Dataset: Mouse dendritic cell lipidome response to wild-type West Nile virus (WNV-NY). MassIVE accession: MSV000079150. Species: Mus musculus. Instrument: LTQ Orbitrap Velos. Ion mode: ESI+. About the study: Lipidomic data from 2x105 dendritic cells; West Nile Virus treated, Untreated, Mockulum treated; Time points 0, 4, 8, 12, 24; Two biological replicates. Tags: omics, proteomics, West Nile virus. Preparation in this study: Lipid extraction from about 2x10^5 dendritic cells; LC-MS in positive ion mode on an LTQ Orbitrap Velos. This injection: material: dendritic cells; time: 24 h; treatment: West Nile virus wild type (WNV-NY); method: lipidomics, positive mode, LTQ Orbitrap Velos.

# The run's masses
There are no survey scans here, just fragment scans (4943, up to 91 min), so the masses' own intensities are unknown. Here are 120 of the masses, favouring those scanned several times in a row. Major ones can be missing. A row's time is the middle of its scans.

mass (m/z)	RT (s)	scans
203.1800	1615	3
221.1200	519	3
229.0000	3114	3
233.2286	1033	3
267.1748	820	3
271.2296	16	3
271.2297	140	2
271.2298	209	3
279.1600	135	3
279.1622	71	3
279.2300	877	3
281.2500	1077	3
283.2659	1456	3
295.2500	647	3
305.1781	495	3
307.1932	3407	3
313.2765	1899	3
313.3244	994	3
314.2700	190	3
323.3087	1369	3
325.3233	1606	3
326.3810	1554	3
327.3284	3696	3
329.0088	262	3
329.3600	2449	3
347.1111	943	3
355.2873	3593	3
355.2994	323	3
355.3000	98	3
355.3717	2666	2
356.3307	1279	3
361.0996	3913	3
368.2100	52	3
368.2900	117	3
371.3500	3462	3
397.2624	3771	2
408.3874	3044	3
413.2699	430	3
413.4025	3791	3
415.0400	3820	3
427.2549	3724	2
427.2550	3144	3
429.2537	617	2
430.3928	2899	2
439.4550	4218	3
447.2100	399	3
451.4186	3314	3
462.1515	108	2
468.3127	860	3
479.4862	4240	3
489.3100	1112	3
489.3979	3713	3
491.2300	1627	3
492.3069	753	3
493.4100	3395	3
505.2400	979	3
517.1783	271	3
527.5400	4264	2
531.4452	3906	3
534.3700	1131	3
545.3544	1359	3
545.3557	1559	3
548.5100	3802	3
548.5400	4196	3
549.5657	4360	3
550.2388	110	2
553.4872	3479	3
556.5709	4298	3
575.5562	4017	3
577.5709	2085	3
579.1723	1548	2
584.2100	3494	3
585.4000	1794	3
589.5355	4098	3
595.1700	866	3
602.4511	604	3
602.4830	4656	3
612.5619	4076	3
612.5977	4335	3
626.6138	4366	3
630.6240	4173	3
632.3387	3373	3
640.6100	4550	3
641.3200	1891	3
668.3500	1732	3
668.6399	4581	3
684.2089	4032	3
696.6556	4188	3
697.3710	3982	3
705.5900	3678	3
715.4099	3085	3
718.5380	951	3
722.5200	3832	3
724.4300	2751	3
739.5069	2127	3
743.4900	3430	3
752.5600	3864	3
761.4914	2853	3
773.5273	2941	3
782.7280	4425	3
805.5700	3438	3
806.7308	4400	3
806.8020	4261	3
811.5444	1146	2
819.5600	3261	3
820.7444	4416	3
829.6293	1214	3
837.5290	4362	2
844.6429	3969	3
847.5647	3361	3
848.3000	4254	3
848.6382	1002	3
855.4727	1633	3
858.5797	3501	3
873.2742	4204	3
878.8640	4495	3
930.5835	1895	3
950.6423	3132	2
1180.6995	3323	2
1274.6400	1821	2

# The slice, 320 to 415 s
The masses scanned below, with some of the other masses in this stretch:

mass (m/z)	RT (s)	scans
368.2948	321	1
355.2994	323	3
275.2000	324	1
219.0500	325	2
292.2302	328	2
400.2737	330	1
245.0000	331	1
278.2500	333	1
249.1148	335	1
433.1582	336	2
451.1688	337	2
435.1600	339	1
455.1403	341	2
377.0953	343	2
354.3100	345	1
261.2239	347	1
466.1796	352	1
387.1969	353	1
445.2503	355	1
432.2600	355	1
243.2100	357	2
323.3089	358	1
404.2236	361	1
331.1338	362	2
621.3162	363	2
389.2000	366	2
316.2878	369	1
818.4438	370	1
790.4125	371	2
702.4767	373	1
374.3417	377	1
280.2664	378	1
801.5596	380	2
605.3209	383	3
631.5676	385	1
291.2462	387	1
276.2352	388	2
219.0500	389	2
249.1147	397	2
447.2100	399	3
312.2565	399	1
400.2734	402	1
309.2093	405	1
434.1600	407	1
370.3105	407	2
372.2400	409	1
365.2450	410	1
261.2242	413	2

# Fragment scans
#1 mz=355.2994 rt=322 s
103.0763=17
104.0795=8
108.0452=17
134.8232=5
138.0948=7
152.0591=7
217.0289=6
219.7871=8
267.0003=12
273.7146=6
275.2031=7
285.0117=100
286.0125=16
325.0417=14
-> Likely siloxane background ion. Estimated probability 0.95.

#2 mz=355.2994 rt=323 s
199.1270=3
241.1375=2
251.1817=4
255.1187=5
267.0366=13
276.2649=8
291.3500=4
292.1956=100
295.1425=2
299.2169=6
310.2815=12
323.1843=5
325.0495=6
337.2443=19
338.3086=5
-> Likely siloxane background ion. A better scan would help confirm this. Estimated probability 0.93.

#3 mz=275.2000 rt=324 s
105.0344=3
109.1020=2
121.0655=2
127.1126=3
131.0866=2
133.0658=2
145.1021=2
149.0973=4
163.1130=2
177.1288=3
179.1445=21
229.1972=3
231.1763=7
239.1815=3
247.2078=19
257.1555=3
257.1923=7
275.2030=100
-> Tentative composition C18H27O2+. Estimated probability 0.80.
Annotated peaks:
  105.0344 = C7H5O+
  109.1020 = C8H13+
  121.0655 = C8H9O+
  127.1126 = C8H15O+
  131.0866 = C10H11+
  133.0658 = C9H9O+
  145.1021 = C11H13+
  149.0973 = C10H13O+
  163.1130 = C11H15O+
  177.1288 = C12H17O+ (C6H10O lost)
  179.1445 = C12H19O+ (C6H8O lost)
  229.1972 = C17H25+ (CH2O2 lost)
  231.1763 = C16H23O+ (C2H4O lost)
  239.1815 = C18H23+ (2 H2O lost)
  247.2078 = C17H27O+ (CO lost)
  257.1923 = C18H25O+ (H2O lost)
  275.2030 = C18H27O2+ precursor

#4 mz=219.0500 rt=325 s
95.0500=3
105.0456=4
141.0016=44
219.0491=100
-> Likely Diphenylsulfone, O=S(=O)(c1ccccc1)c1ccccc1 or a close isomer (C12H10O2S, [M+H]+). Estimated probability 0.87.
Annotated peaks:
  95.0500 = C6H7O+
  141.0016 = C6H5O2S+ (C6H6 lost)
  219.0491 = C12H11O2S+ precursor
Candidates for C12H10O2S [M+H]+, with the chance of each:
  0.46 Diphenylsulfone, O=S(=O)(c1ccccc1)c1ccccc1
  0.54 other

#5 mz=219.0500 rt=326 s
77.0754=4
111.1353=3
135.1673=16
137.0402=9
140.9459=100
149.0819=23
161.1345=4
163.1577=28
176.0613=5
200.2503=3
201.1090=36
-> Tentative composition C12H11O2S+. A better scan would help confirm this. Some main peaks are unassigned, so the spectrum may be mixed.

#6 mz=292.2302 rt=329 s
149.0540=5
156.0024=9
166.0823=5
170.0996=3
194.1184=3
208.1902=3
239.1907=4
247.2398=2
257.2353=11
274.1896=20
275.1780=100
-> The ion is C18H30NO2+. A better scan would help confirm this. Some main peaks are unassigned, so the spectrum may be mixed.

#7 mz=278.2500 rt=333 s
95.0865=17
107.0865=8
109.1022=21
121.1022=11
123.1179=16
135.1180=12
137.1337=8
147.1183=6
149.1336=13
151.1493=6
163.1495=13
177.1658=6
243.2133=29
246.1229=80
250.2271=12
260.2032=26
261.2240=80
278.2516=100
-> The ion is C18H32NO+. Estimated probability 1.00.
Annotated peaks:
  95.0865 = C7H11+
  107.0865 = C8H11+
  109.1022 = C8H13+
  121.1022 = C9H13+
  123.1179 = C9H15+
  135.1180 = C10H15+
  137.1337 = C10H17+
  147.1183 = C11H15+
  149.1336 = C11H17+
  151.1493 = C11H19+
  163.1495 = C12H19+
  177.1658 = C13H21+
  243.2133 = C18H27+ (H2O + NH3 lost)
  261.2240 = C18H29O+ (NH3 lost)
  278.2516 = C18H32NO+ precursor

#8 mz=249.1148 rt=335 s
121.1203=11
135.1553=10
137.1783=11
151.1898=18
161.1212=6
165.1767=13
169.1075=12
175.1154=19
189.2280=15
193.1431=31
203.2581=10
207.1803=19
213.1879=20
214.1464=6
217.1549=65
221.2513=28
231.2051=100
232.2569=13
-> Tentative composition C14H17O4+. A better scan would help confirm this. Some main peaks are unassigned, so the spectrum may be mixed.

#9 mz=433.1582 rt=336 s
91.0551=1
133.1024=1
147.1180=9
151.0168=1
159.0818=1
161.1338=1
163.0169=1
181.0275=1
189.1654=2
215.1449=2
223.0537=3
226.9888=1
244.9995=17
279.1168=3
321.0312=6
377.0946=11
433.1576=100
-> Ranked ion formulas (unconfirmed): C19H31O7P2+ 0.36. Neutral losses: C4H8 to 377.0946. Low-mass fragments fit 161.1338 C12H17+, 147.1180 C11H15+.

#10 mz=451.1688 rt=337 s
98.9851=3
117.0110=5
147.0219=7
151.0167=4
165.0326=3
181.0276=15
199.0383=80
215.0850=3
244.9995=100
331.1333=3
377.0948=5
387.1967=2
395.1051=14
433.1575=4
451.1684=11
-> Tentative composition C19H33O8P2+. Estimated probability 0.51.
Annotated peaks:
  147.0219 = C5H8O3P+
  181.0276 = C5H10O5P+
  244.9995 = C5H11O7P2+
  377.0948 = C15H23O7P2+ (C4H10O lost)
  395.1051 = C15H25O8P2+ (C4H8 lost)
  451.1684 = C19H33O8P2+ precursor

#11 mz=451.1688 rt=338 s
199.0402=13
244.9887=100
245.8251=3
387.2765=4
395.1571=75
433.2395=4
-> [M+H]+ of C23H23ClN6O2; best candidate, uncertain: Suvorexant, Cc1ccc(-n2nccn2)c(C(=O)N2CCN(c3nc4cc(Cl)ccc4o3)CCC2C)c1. Estimated probability 0.59.
Annotated peaks:
  199.0402 = C7H8ClN4O+

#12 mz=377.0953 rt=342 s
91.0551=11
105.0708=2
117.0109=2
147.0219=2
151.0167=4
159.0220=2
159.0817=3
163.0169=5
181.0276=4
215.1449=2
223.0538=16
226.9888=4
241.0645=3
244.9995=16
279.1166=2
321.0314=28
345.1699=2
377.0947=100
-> Neutral losses: C4H8 to 321.0314. Low-mass fragments fit 105.0708 C8H9+, 91.0551 C7H7+.

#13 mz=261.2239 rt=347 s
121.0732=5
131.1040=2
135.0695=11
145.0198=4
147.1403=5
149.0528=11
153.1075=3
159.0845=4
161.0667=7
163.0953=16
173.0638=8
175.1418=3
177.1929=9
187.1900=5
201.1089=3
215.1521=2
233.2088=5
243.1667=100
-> The ion is C18H29O+. A better scan would help confirm this. Some main peaks are unassigned, so the spectrum may be mixed.

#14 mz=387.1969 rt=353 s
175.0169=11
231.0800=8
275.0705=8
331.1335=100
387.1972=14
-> Ranked ion formulas (unconfirmed): C19H32O6P+ 0.46. Neutral losses: C4H8 to 331.1335.

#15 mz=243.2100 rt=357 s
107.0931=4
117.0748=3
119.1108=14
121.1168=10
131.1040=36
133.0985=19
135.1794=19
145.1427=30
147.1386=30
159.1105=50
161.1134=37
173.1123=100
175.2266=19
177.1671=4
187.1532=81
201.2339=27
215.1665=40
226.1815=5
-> Low-mass fragments fit 133.0985 C5H13N2O2+.

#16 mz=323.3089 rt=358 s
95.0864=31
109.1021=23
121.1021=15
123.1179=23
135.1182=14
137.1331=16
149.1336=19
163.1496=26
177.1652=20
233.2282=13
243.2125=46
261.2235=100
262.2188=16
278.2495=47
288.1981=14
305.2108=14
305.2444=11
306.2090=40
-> Ranked ion formulas (unconfirmed): C20H39N2O+ 0.12. Neutral losses: C2H7N to 278.2495. Low-mass fragments fit 163.1496 C12H19+, 135.1182 C10H15+, 123.1179 C9H15+, 121.1021 C9H13+, 109.1021 C8H13+, 95.0864 C7H11+.

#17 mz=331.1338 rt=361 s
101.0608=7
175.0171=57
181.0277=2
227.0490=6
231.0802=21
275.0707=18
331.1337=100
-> Tentative composition C15H24O6P+. Estimated probability 0.50.
Annotated peaks:
  101.0608 = C5H9O2+
  175.0171 = C6H8O4P+
  227.0490 = C10H12O4P+
  231.0802 = C10H16O4P+
  275.0707 = C11H16O6P+ (C4H8 lost)
  331.1337 = C15H24O6P+ precursor
Candidates for C15H23O6P [M+H]+, with the chance of each:
  0.15 CCCCOP(=O)(OCC1(CO)COC1)Oc1ccccc1 (in silico)
  0.85 other

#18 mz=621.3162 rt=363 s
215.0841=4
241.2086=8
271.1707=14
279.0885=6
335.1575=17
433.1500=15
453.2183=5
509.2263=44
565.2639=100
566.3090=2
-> The ion is C33H51O7P2+. A better scan would help confirm this.

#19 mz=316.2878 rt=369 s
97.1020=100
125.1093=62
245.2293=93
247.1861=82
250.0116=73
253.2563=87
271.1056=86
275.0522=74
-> The ion is C18H38NO3+.

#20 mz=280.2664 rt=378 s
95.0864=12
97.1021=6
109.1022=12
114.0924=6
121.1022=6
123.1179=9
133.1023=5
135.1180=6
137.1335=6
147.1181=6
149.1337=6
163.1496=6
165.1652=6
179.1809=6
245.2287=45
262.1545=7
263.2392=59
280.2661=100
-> Likely the lipid FA 18:2 amide (C18H33NO, [M+H]+). Estimated probability 0.74.
Annotated peaks:
  95.0864 = C7H11+
  97.1021 = C7H13+
  109.1022 = C8H13+
  114.0924 = C6H12NO+
  121.1022 = C9H13+
  123.1179 = C9H15+
  133.1023 = C10H13+
  135.1180 = C10H15+
  137.1335 = C10H17+
  147.1181 = C11H15+
  149.1337 = C11H17+
  163.1496 = C12H19+
  165.1652 = C12H21+
  179.1809 = C13H23+
  245.2287 = C18H29+ (H2O + NH3 lost)
  263.2392 = C18H31O+ (NH3 lost)
  280.2661 = C18H34NO+ precursor

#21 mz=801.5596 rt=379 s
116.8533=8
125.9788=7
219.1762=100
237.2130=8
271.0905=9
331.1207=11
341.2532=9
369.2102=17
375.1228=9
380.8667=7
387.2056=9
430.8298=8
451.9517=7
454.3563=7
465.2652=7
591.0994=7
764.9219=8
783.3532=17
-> [M+NH4]+ of C48H69N3O6; best candidate, uncertain: Irganox 3114, CC(C)(C)c1cc(Cn2c(=O)n(Cc3cc(C(C)(C)C)c(O)c(C(C)(C)C)c3)c(=O)n(Cc3cc(C(C)(C)C)c(O)c(C(C)(C)C)c3)c2=O)cc(C(C)(C)C)c1O. Estimated probability 0.52.
Annotated peaks:
  219.1762 = C15H23O+
  387.2056 = C20H27N4O4+
  454.3563 = C26H48NO5+
Candidates for C48H69N3O6 [M+NH4]+, with the chance of each:
  0.52 Irganox 3114, CC(C)(C)c1cc(Cn2c(=O)n(Cc3cc(C(C)(C)C)c(O)c(C(C)(C)C)c3)c(=O)n(Cc3cc(C(C)(C)C)c(O)c(C(C)(C)C)c3)c2=O)cc(C(C)(C)C)c1O
  0.04 CC(C)Cc1cc(Cn2c(=O)n(Cc3cc(CC(C)C)c(O)c(C(C)(C)C)c3)c(=O)n(Cc3cc(CC(C)C)c(O)c(C(C)(C)C)c3)c2=O)cc(C(C)(C)C)c1O
  0.44 other

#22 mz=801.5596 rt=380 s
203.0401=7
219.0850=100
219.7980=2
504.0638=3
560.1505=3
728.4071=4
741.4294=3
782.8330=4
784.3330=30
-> Tentative composition C48H73N4O6+. A better scan would help confirm this.

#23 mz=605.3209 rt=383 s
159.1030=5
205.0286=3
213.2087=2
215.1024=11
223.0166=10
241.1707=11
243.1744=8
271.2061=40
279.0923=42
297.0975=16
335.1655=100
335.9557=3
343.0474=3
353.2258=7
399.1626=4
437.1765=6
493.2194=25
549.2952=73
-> The ion is C33H51O6P2+. A better scan would help confirm this.

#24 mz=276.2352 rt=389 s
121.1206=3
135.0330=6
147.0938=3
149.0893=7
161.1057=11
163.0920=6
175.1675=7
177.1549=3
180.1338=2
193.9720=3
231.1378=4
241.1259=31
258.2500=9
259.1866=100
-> The ion is C18H30NO+. A better scan would help confirm this. Some main peaks are unassigned, so the spectrum may be mixed.

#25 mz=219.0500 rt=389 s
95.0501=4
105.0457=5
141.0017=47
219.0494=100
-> Likely Diphenylsulfone, O=S(=O)(c1ccccc1)c1ccccc1 or a close isomer (C12H10O2S, [M+H]+). Estimated probability 0.87. Likely class: Benzene and substituted derivatives.
Annotated peaks:
  95.0501 = C6H7O+
  141.0017 = C6H5O2S+ (C6H6 lost)
  219.0494 = C12H11O2S+ precursor
Candidates for C12H10O2S [M+H]+, with the chance of each:
  0.46 Diphenylsulfone, O=S(=O)(c1ccccc1)c1ccccc1
  0.54 other

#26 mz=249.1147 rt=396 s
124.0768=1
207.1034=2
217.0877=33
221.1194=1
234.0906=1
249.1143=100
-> Tentative composition C14H17O4+. Estimated probability 0.83.
Annotated peaks:
  207.1034 = C12H15O3+ (C2H2O lost)
  217.0877 = C13H13O3+ (CH4O lost)
  249.1143 = C14H17O4+ precursor

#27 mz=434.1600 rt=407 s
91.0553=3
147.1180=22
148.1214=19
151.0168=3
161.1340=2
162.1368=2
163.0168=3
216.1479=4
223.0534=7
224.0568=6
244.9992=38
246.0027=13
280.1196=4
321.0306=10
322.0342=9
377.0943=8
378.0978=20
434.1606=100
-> Neutral losses: C4H8 to 378.0978. Low-mass fragments fit 161.1340 C12H17+, 147.1180 C11H15+, 91.0553 C7H7+.

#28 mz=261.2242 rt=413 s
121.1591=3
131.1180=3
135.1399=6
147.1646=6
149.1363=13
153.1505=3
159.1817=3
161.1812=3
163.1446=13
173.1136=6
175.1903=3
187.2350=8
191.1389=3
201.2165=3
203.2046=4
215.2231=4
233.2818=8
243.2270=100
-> The ion is C18H29O+. A better scan would help confirm this. Some main peaks are unassigned, so the spectrum may be mixed.

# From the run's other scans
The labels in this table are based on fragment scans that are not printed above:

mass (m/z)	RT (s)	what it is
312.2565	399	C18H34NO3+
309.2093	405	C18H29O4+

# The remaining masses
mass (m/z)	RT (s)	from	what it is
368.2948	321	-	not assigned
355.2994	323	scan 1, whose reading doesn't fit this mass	not assigned
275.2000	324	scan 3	tentatively C18H27O2+
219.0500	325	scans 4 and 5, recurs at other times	likely Diphenylsulfone or an isomer, C12H10O2S [M+H]+, usually a lab contaminant (perhaps background, or a peak's tail)
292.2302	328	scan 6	probably C18H30NO2+ (the spectrum may be mixed)
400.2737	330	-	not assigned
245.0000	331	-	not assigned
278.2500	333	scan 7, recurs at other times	C18H32NO+ (perhaps background, or a peak's tail)
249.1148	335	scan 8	tentatively C14H17O4+ (the spectrum may be mixed)
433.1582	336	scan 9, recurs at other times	not assigned (perhaps background, or a peak's tail)
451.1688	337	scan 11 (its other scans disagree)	tentatively Suvorexant, C23H23ClN6O2 [M+H]+
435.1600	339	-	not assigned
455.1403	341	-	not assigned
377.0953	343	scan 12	not assigned
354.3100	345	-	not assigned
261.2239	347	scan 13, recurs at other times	probably C18H29O+ (the spectrum may be mixed) (perhaps background, or a peak's tail)
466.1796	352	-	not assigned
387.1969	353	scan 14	not assigned
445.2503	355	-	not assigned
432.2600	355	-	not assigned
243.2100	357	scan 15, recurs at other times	not assigned (perhaps background, or a peak's tail)
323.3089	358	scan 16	not assigned
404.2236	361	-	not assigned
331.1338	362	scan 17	tentatively C15H24O6P+
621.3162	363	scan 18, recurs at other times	probably C33H51O7P2+ (perhaps background, or a peak's tail)
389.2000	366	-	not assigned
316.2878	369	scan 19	probably C18H38NO3+
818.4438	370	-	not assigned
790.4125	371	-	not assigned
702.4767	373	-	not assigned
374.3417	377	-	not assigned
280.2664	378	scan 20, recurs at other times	likely FA 18:2 amide, C18H33NO [M+H]+ (perhaps background, or a peak's tail)
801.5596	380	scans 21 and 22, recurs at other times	tentatively Irganox 3114, C48H69N3O6 [M+NH4]+, usually a lab contaminant (perhaps background, or a peak's tail)
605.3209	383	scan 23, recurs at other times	probably C33H51O6P2+ (perhaps background, or a peak's tail)
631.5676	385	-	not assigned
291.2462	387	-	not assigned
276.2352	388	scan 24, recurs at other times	probably C18H30NO+ (the spectrum may be mixed) (perhaps background, or a peak's tail)
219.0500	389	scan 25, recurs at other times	likely Diphenylsulfone or an isomer, C12H10O2S [M+H]+, usually a lab contaminant (perhaps background, or a peak's tail)
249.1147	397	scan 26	tentatively C14H17O4+
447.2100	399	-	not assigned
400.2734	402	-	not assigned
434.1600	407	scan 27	not assigned
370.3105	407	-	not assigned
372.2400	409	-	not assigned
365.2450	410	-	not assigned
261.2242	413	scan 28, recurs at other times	probably C18H29O+ (the spectrum may be mixed) (perhaps background, or a peak's tail)